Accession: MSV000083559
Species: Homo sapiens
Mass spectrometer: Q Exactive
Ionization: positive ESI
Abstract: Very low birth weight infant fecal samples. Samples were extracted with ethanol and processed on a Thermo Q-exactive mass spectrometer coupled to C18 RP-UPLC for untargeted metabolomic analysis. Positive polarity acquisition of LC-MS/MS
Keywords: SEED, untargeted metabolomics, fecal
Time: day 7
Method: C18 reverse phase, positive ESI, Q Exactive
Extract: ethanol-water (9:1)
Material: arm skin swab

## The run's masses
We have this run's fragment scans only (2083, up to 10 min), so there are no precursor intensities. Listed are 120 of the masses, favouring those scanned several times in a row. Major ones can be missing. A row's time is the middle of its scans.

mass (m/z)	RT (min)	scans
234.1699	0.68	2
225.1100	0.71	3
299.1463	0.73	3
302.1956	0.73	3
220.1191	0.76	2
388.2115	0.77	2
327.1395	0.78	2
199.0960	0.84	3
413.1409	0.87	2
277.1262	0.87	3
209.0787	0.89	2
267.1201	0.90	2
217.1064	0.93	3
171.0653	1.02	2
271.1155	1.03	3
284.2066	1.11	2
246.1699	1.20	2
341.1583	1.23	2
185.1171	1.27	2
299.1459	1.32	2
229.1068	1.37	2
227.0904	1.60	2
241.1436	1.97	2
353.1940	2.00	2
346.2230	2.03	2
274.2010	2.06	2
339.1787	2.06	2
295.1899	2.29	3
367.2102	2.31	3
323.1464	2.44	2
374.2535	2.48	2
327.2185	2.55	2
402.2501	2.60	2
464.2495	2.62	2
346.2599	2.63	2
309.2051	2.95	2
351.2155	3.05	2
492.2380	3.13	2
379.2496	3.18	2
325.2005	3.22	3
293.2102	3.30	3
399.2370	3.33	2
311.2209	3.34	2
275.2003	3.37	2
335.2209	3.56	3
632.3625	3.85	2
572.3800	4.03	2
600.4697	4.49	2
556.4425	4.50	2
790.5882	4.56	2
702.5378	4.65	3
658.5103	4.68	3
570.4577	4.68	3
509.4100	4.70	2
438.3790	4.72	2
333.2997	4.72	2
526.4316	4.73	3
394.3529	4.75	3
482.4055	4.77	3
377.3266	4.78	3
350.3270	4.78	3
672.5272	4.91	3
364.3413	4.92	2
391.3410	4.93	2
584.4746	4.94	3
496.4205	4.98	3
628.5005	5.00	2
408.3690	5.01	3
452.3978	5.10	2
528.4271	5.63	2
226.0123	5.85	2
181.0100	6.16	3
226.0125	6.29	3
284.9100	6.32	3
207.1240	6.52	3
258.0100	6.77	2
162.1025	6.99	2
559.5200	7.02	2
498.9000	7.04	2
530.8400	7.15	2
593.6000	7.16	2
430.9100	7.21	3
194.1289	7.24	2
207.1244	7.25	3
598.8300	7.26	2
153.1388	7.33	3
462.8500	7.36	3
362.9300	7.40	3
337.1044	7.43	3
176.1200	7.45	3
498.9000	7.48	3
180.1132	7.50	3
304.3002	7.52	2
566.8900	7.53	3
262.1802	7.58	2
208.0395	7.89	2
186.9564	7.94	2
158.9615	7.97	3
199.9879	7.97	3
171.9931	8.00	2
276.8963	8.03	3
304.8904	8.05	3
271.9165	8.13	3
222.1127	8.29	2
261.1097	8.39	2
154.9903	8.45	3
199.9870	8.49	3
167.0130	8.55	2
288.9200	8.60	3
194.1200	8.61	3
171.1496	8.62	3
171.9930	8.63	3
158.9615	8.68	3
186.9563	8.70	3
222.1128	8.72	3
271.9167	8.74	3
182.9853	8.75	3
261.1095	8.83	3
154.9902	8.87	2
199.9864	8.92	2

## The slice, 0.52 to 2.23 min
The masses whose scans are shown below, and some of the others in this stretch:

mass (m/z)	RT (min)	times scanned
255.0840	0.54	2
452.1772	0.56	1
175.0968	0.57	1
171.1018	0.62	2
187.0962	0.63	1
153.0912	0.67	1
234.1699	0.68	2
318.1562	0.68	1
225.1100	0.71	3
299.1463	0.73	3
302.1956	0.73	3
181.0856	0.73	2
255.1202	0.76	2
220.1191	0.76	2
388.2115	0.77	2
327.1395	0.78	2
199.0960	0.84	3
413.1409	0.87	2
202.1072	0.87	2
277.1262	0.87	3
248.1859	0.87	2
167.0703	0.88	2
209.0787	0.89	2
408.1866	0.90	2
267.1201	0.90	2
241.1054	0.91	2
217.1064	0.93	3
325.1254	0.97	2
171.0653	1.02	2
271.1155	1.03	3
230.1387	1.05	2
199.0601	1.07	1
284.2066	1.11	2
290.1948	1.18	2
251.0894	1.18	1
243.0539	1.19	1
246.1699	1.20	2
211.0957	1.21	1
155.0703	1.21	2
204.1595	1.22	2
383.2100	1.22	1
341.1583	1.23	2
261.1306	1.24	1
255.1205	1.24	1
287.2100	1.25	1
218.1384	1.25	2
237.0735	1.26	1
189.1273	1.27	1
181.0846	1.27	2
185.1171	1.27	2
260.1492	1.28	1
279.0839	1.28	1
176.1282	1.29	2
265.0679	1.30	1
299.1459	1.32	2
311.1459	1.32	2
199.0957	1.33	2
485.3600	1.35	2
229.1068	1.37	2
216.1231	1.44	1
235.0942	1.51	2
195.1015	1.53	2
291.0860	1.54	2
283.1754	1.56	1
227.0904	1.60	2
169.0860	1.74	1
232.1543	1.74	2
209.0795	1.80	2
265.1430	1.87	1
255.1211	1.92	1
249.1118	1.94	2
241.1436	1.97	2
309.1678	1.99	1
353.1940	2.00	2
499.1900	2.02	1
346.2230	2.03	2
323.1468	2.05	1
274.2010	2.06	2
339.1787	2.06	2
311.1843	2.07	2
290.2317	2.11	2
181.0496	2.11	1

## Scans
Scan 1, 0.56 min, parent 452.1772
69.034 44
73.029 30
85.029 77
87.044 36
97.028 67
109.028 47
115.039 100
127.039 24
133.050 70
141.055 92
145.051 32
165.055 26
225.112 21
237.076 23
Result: Likely formula C18H26O12 ([M+NH4]+, ion C18H30NO12+).
Peak formulas, by exact mass: 69.034 C4H5O+; 73.029 C3H5O2+; 85.029 C4H5O2+; 87.044 C4H7O2+; 97.028 C5H5O2+; 109.028 C6H5O2+; 115.039 C5H7O3+; 127.039 C6H7O3+; 133.050 C5H9O4+; 141.055 C7H9O3+; 145.051 C6H9O4+; 165.055 C9H9O3+; 225.112 C12H17O4+; 237.076 C12H13O5+

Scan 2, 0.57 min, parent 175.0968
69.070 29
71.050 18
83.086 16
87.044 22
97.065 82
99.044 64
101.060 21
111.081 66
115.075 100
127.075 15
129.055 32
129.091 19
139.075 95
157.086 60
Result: Ion formula C8H15O4+; adduct and structure open.
Peak formulas, by exact mass: 69.070 C5H9+; 71.050 C4H7O+; 83.086 C6H11+ (C2H4O4 lost); 87.044 C4H7O2+ (C4H8O2 lost); 97.065 C6H9O+ (C2H6O3 lost); 99.044 C5H7O2+ (C3H8O2 lost); 101.060 C5H9O2+ (C3H6O2 lost); 111.081 C7H11O+ (CH2O2 + H2O lost); 115.075 C6H11O2+ (C2H4O2 lost); 127.075 C7H11O2+ (CH4O2 lost); 129.055 C6H9O3+ (C2H6O lost); 129.091 C7H13O2+ (CH2O2 lost); 139.075 C8H11O2+ (2 H2O lost); 157.086 C8H13O3+ (H2O lost)

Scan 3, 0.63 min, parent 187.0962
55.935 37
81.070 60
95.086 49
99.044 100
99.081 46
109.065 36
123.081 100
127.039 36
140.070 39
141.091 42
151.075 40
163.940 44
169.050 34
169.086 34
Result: Likely formula C9H14O4 ([M+H]+, ion C9H15O4+).
Peak formulas, by exact mass: 81.070 C6H9+; 95.086 C7H11+ (C2H4O4 lost); 99.044 C5H7O2+ (C4H8O2 lost); 99.081 C6H11O+ (C3H4O3 lost); 109.065 C7H9O+ (C2H6O3 lost); 127.039 C6H7O3+ (C3H8O lost); 141.091 C8H13O2+ (CH2O2 lost); 151.075 C9H11O2+ (2 H2O lost); 169.086 C9H13O3+ (H2O lost)

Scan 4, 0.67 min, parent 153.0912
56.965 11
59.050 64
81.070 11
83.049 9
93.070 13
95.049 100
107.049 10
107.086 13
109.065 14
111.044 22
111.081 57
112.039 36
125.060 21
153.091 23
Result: Ion formula C9H13O2+; adduct and structure open.
Peak formulas, by exact mass: 59.050 C3H7O+ (C6H6O lost); 81.070 C6H9+ (C3H4O2 lost); 83.049 C5H7O+ (C4H6O lost); 93.070 C7H9+ (C2H4O2 lost); 95.049 C6H7O+ (C3H6O lost); 107.049 C7H7O+ (C2H6O lost); 107.086 C8H11+ (CH2O2 lost); 109.065 C7H9O+ (C2H4O lost); 111.044 C6H7O2+ (C3H6 lost); 111.081 C7H11O+ (C2H2O lost); 125.060 C7H9O2+ (C2H4 lost); 153.091 C9H13O2+ precursor

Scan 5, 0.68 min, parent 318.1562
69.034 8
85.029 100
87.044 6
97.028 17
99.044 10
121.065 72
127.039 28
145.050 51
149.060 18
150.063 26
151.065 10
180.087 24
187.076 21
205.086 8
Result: Ion formula C14H24NO7+; adduct and structure open.
Peak formulas, by exact mass: 69.034 C4H5O+; 85.029 C4H5O2+; 87.044 C4H7O2+; 97.028 C5H5O2+; 99.044 C5H7O2+; 121.065 C8H9O+; 127.039 C6H7O3+; 145.050 C6H9O4+; 149.060 C9H9O2+; 180.087 C6H14NO5+; 187.076 C12H11O2+; 205.086 C12H13O3+

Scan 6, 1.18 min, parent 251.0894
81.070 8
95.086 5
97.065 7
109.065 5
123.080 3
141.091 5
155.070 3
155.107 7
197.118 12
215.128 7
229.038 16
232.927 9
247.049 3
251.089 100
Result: Likely formula C11H16O5 ([M+Na]+, ion C11H16NaO5+).
Peak formulas, by exact mass: 81.070 C6H9+; 95.086 C7H11+; 97.065 C6H9O+; 109.065 C7H9O+; 141.091 C8H13O2+; 155.070 C8H11O3+ (C3H5NaO2 lost); 155.107 C9H15O2+ (C2HNaO3 lost); 251.089 C11H16NaO5+ precursor

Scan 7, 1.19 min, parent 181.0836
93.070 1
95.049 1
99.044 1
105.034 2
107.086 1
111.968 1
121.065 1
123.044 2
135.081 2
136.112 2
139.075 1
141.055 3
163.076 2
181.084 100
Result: Tentative composition C8H14NaO3+.

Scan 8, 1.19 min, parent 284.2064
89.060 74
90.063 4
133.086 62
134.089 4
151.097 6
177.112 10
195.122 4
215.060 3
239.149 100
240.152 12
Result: [M+NH4]+ of C12H26O6; best candidate, uncertain: 3,6,9,12,15-Pentaoxaheptadecan-1-ol, CCOCCOCCOCCOCCOCCO.
Peak formulas, by exact mass: 89.060 C4H9O2+; 133.086 C6H13O3+; 151.097 C6H15O4+; 195.122 C8H19O5+ (C4H11NO lost); 239.149 C10H23O6+ (C2H7N lost)
Chance of each structure for C12H26O6 [M+NH4]+: 3,6,9,12,15-Pentaoxaheptadecan-1-ol, CCOCCOCCOCCOCCOCCO: 0.55; not listed: 0.45

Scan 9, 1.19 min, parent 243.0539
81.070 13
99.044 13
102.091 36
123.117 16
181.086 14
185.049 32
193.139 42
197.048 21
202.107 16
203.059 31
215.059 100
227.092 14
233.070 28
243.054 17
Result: Losses from the precursor: CO to 215.059, CH2O2 to 197.048. Low-mass fragments fit 81.070 C6H9+.

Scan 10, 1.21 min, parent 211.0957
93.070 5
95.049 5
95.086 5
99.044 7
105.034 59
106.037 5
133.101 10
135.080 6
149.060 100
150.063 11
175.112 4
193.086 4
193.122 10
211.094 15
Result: Tentatively 2-(2-Hydroxyethoxy)ethyl benzoate, O=C(OCCOCCO)c1ccccc1 or a related isomer (C11H14O4, [M+H]+). Class: Benzene and substituted derivatives.
Peak formulas, by exact mass: 93.070 C7H9+; 95.049 C6H7O+; 95.086 C7H11+; 99.044 C5H7O2+; 105.034 C7H5O+; 133.101 C10H13+ (CH2O4 lost); 135.080 C9H11O+ (C2H4O3 lost); 149.060 C9H9O2+ (C2H6O2 lost); 193.086 C11H13O3+ (H2O lost); 211.094 C11H15O4+ precursor
Chance of each structure for C11H14O4 [M+H]+: 2-(2-Hydroxyethoxy)ethyl benzoate, O=C(OCCOCCO)c1ccccc1: 0.42; not listed: 0.58

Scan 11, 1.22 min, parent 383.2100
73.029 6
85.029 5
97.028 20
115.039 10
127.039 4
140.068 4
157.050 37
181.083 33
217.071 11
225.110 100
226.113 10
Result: Low-mass fragments fit 115.039 C5H7O3+, 73.029 C3H5O2+.

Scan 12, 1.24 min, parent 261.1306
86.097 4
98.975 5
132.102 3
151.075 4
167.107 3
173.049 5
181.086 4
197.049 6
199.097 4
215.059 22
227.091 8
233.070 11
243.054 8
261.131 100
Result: Likely calcium adduct ion: CaC10H25N2OS+.

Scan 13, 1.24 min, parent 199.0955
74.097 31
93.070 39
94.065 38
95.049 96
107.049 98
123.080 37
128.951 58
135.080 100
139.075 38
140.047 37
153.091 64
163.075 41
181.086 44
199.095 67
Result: Losses from the precursor: H2O to 181.086, 2 H2O to 163.075, CH2O2 to 153.091, CH2O2 + H2O to 135.080. Low-mass fragments fit 94.065 C6H8N+, 93.070 C7H9+.

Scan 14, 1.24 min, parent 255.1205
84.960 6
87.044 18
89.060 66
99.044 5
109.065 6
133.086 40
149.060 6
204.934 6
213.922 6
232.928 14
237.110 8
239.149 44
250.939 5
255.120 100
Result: Likely formula C11H20O5 ([M+Na]+, ion C11H20NaO5+). This scan alone may not settle the call.
Peak formulas, by exact mass: 87.044 C4H7O2+; 89.060 C4H9O2+; 99.044 C5H7O2+; 109.065 C7H9O+; 133.086 C6H13O3+; 149.060 C9H9O2+; 237.110 C11H18NaO4+ (H2O lost); 255.120 C11H20NaO5+ precursor

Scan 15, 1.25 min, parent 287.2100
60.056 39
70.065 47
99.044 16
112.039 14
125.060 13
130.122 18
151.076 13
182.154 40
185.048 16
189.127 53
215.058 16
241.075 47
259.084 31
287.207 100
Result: Tentative composition C13H27N4O3+. This scan alone may not settle the call.
Peak formulas, by exact mass: 70.065 C4H8N+; 99.044 C5H7O2+; 112.039 C5H6NO2+; 125.060 C7H9O2+; 130.122 C7H16NO+; 151.076 C9H11O2+; 182.154 C11H20NO+; 189.127 C11H15N3+•; 287.207 C13H27N4O3+ precursor

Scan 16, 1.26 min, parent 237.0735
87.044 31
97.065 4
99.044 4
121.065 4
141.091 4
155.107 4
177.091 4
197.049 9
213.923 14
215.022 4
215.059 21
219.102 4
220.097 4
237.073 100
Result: Likely formula C10H14O5 ([M+Na]+, ion C10H14NaO5+).

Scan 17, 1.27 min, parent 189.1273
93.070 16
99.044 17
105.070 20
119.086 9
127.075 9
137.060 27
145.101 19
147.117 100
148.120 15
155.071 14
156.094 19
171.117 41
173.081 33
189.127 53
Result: Tentative composition C13H17O+.
Peak formulas, by exact mass: 93.070 C7H9+ (C6H8O lost); 105.070 C8H9+ (C5H8O lost); 119.086 C9H11+ (C4H6O lost); 145.101 C11H13+ (C2H4O lost); 147.117 C11H15+ (C2H2O lost); 156.094 C12H12+•; 171.117 C13H15+ (H2O lost); 189.127 C13H17O+ precursor

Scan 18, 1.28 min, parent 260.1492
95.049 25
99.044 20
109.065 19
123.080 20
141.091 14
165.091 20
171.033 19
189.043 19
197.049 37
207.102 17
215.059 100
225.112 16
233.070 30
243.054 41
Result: Tentative composition C12H22NO5+. This scan alone may not settle the call. Much of the strong signal is not assigned to this ion.

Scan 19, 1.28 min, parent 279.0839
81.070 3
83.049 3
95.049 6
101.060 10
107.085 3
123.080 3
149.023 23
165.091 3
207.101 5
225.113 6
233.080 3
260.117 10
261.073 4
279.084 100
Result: Likely formula C12H16O6 ([M+Na]+, ion C12H16NaO6+). This scan alone may not settle the call.
Peak formulas, by exact mass: 81.070 C6H9+; 83.049 C5H7O+; 95.049 C6H7O+; 101.060 C5H9O2+; 107.085 C8H11+; 149.023 C8H5O3+; 165.091 C10H13O2+; 233.080 C11H14NaO4+ (CH2O2 lost); 261.073 C12H14NaO5+ (H2O lost); 279.084 C12H16NaO6+ precursor

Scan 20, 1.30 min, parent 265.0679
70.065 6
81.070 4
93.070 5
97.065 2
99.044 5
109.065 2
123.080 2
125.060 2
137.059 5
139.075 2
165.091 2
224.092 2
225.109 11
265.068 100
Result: Low-mass fragments fit 93.070 C7H9+, 81.070 C6H9+.

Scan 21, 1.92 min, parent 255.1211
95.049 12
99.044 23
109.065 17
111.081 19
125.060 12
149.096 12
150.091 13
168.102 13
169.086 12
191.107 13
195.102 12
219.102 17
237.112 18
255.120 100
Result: Formula candidates: C13H19O5+, score 0.80. The first would be C13H18O5 as [M+H]+. Assuming C13H19O5+: peaks explained: 237.112 C13H17O4+, 219.102 C13H15O3+, 195.102 C11H15O3+, 191.107 C12H15O2+, 169.086 C9H13O3+, 149.096 C10H13O+, 125.060 C7H9O2+, 111.081 C7H11O+, 109.065 C7H9O+, 99.044 C5H7O2+, 95.049 C6H7O+.

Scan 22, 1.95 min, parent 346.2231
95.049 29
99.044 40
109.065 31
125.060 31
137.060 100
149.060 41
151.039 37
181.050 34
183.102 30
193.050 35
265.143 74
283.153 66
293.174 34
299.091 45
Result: Likely formula C17H28O6 ([M+NH4]+, ion C17H32NO6+).
Peak formulas, by exact mass: 95.049 C6H7O+; 99.044 C5H7O2+; 109.065 C7H9O+; 125.060 C7H9O2+; 137.060 C8H9O2+; 149.060 C9H9O2+; 151.039 C8H7O3+; 181.050 C9H9O4+; 183.102 C10H15O3+; 265.143 C15H21O4+; 283.153 C15H23O5+; 293.174 C17H25O4+ (2 H2O + NH3 lost)

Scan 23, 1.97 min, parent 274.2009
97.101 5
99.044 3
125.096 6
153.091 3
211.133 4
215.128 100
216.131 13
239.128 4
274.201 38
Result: Likely formula C14H28NO4 ([M]+, ion C14H28NO4+).
Peak formulas, by exact mass: 97.101 C7H13+; 215.128 C11H19O4+ (C3H9N lost); 274.201 C14H28NO4+ precursor
Chance of each structure for C14H28NO4 [M]+: 2-(8-carboxyoctanoyloxy)ethyl-trimethylazanium, C[N+](C)(C)CCOC(=O)CCCCCCCC(=O)O (in silico): 0.11; not listed: 0.89

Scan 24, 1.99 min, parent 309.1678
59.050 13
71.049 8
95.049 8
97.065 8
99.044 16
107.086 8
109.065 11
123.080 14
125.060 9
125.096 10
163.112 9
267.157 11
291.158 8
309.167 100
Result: Likely formula C15H26O5 ([M+Na]+, ion C15H26NaO5+). This scan alone may not settle the call.
Peak formulas, by exact mass: 59.050 C3H7O+; 71.049 C4H7O+; 95.049 C6H7O+; 97.065 C6H9O+; 99.044 C5H7O2+; 107.086 C8H11+; 109.065 C7H9O+; 125.060 C7H9O2+; 163.112 C11H15O+; 267.157 C13H24NaO4+ (C2H2O lost); 291.158 C15H24NaO4+ (H2O lost); 309.167 C15H26NaO5+ precursor

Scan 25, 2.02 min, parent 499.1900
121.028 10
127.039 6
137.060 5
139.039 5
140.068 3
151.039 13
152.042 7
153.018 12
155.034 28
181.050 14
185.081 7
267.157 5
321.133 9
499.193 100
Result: Likely formula C25H32O9 ([M+Na]+, ion C25H32NaO9+). Another ion of the same compound would help confirm this.
Peak formulas, by exact mass: 121.028 C7H5O2+; 127.039 C6H7O3+; 137.060 C8H9O2+; 139.039 C7H7O3+; 151.039 C8H7O3+; 153.018 C7H5O4+; 155.034 C7H7O4+; 181.050 C9H9O4+; 185.081 C9H13O4+; 267.157 C13H24NaO4+; 499.193 C25H32NaO9+ precursor

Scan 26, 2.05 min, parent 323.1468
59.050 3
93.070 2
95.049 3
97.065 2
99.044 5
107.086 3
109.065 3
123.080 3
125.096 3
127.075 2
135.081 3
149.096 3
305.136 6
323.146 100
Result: Likely formula C15H24O6 ([M+Na]+, ion C15H24NaO6+).
Peak formulas, by exact mass: 59.050 C3H7O+; 93.070 C7H9+; 95.049 C6H7O+; 97.065 C6H9O+; 99.044 C5H7O2+; 107.086 C8H11+; 109.065 C7H9O+; 127.075 C7H11O2+; 135.081 C9H11O+; 149.096 C10H13O+; 305.136 C15H22NaO5+ (H2O lost); 323.146 C15H24NaO6+ precursor

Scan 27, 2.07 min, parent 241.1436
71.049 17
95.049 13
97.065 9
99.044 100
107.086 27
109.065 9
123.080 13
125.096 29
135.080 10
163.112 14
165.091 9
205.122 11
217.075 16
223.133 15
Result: Likely formula C13H20O4 ([M+H]+, ion C13H21O4+).
Peak formulas, by exact mass: 71.049 C4H7O+; 95.049 C6H7O+; 97.065 C6H9O+; 99.044 C5H7O2+; 107.086 C8H11+; 109.065 C7H9O+; 135.080 C9H11O+; 163.112 C11H15O+ (C2H6O3 lost); 165.091 C10H13O2+ (C3H8O2 lost); 205.122 C13H17O2+ (2 H2O lost); 223.133 C13H19O3+ (H2O lost)
Chance of each structure for C13H20O4 [M+H]+: 6,6-dimethylundecane-2,5,7,10-tetrone, CC(=O)CCC(=O)C(C)(C)C(=O)CCC(C)=O (in silico): 0.11; not listed: 0.89

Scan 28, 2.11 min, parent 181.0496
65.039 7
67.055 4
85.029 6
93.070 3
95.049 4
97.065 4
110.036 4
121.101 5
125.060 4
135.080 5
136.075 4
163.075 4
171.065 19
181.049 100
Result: Ion formula C9H9O4+; adduct and structure open.
Peak formulas, by exact mass: 65.039 C5H5+; 67.055 C5H7+; 85.029 C4H5O2+ (C5H4O2 lost); 93.070 C7H9+ (C2O4 lost); 95.049 C6H7O+ (C3H2O3 lost); 97.065 C6H9O+ (C3O3 lost); 110.036 C6H6O2+•; 125.060 C7H9O2+ (C2O2 lost); 181.049 C9H9O4+ precursor

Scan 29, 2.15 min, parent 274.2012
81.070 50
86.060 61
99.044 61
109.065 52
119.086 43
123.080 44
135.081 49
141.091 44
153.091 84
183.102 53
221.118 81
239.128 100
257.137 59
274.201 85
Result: Tentative composition C14H28NO4+. This scan alone may not settle the call.
Peak formulas, by exact mass: 81.070 C6H9+; 86.060 C4H8NO+; 99.044 C5H7O2+; 109.065 C7H9O+; 119.086 C9H11+; 135.081 C9H11O+; 141.091 C8H13O2+; 274.201 C14H28NO4+ precursor

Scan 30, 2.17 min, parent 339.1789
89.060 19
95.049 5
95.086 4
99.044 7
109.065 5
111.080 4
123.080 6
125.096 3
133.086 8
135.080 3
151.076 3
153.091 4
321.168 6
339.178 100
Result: Losses from the precursor: H2O to 321.168. Low-mass fragments fit 95.086 C7H11+, 89.060 C4H9O2+. Often a marker: 89.060 (polyethylene glycol unit); isomers are possible.

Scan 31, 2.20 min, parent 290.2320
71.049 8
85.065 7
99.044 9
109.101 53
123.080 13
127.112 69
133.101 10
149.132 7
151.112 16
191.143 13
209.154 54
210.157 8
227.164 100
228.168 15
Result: Likely formula C15H28O4 ([M+NH4]+, ion C15H32NO4+).
Peak formulas, by exact mass: 71.049 C4H7O+; 85.065 C5H9O+; 99.044 C5H7O2+; 109.101 C8H13+; 127.112 C8H15O+; 133.101 C10H13+; 149.132 C11H17+; 151.112 C10H15O+; 191.143 C13H19O+; 209.154 C13H21O2+; 227.164 C13H23O3+

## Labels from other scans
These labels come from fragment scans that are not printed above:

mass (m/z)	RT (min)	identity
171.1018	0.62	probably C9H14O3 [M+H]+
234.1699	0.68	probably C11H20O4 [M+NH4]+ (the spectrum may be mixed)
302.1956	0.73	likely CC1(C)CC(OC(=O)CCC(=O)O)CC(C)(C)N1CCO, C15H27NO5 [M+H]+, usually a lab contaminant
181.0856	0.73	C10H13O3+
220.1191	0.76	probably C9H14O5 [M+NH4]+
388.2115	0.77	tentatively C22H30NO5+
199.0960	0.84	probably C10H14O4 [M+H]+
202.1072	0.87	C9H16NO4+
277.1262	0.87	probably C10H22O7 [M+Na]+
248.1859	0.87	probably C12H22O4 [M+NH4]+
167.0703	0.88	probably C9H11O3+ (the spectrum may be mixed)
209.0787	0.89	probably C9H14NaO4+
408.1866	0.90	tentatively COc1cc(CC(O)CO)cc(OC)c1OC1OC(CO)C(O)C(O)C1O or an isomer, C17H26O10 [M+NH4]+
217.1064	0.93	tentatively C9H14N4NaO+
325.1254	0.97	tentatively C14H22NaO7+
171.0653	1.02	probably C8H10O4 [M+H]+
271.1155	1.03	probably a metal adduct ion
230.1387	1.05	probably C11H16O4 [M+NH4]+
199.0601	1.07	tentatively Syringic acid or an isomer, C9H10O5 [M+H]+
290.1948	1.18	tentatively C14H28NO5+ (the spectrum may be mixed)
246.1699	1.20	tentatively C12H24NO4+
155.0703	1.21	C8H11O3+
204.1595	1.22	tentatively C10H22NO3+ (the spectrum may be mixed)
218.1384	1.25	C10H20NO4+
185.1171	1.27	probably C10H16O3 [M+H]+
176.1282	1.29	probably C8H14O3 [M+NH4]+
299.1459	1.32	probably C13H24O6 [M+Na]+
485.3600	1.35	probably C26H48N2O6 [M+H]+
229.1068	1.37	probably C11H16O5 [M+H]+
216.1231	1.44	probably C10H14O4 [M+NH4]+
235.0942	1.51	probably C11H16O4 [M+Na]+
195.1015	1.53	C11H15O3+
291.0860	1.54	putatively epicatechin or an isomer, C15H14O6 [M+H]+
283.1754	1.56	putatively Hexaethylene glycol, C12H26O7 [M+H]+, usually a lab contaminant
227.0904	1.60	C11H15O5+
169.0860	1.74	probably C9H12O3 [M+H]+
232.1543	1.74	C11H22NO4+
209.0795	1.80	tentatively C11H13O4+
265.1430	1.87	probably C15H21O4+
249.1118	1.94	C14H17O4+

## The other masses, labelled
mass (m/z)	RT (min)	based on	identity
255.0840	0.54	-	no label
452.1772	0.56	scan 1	probably C18H26O12 [M+NH4]+
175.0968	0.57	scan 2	C8H15O4+
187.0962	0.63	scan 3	probably C9H14O4 [M+H]+
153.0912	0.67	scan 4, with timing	probably [M+H-H2O]+ of the molecule that gives 171.1018 (C9H14O3)
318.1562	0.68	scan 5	C14H24NO7+
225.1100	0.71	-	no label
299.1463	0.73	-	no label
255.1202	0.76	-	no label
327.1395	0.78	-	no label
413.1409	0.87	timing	probably [M+Na]+ of the molecule that gives 408.1866 (tentatively COc1cc(CC(O)CO)cc(OC)c1OC1OC(CO)C(O)C(O)C1O or an isomer)
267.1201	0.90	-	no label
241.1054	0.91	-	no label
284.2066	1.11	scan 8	tentatively 3,6,9,12,15-Pentaoxaheptadecan-1-ol, C12H26O6 [M+NH4]+, usually a lab contaminant
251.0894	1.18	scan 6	probably C11H16O5 [M+Na]+
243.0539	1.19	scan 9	no label
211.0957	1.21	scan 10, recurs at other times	tentatively 2-(2-Hydroxyethoxy)ethyl benzoate or an isomer, C11H14O4 [M+H]+, usually a lab contaminant (perhaps background, or a peak's tail)
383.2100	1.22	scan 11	no label
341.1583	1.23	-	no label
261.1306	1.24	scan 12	probably a calcium adduct ion
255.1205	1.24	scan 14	probably C11H20O5 [M+Na]+
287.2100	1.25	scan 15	tentatively C13H27N4O3+
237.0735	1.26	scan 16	probably C10H14O5 [M+Na]+
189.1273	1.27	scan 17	tentatively C13H17O+
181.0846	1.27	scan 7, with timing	probably [M+Na]+ of the molecule that gives 176.1282 (C8H14O3)
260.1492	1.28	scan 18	tentatively C12H22NO5+ (the spectrum may be mixed)
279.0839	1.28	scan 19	probably C12H16O6 [M+Na]+
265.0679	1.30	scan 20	no label
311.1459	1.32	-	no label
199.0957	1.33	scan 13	no label
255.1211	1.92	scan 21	no label
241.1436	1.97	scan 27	probably C13H20O4 [M+H]+
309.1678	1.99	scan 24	probably C15H26O5 [M+Na]+
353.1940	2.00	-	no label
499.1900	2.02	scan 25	probably C25H32O9 [M+Na]+
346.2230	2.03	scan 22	probably C17H28O6 [M+NH4]+
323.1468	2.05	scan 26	probably C15H24O6 [M+Na]+
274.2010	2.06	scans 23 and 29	probably C14H28NO4 [M]+
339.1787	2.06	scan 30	no label
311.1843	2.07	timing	probably [M+H-H2O]+ of the molecule that gives 346.2230 (C17H28O6)
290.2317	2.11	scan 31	probably C15H28O4 [M+NH4]+
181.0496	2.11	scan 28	C9H9O4+

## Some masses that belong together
- At 0.62 min, 2 masses probably come from one molecule, C9H14O3: 171.1018 [M+H]+ and 153.0912 [M+H-H2O]+.
- At 0.90 min, 2 masses probably come from one molecule, tentatively COc1cc(CC(O)CO)cc(OC)c1OC1OC(CO)C(O)C(O)C1O or an isomer (C17H26O10): 408.1866 [M+NH4]+ and 413.1409 [M+Na]+.
- At 1.29 min, 2 masses probably come from one molecule, C8H14O3: 176.1282 [M+NH4]+ and 181.0846 [M+Na]+.
- At 2.03 min, 2 masses probably come from one molecule, C17H28O6: 346.2230 [M+NH4]+ and 311.1843 [M+H-H2O]+.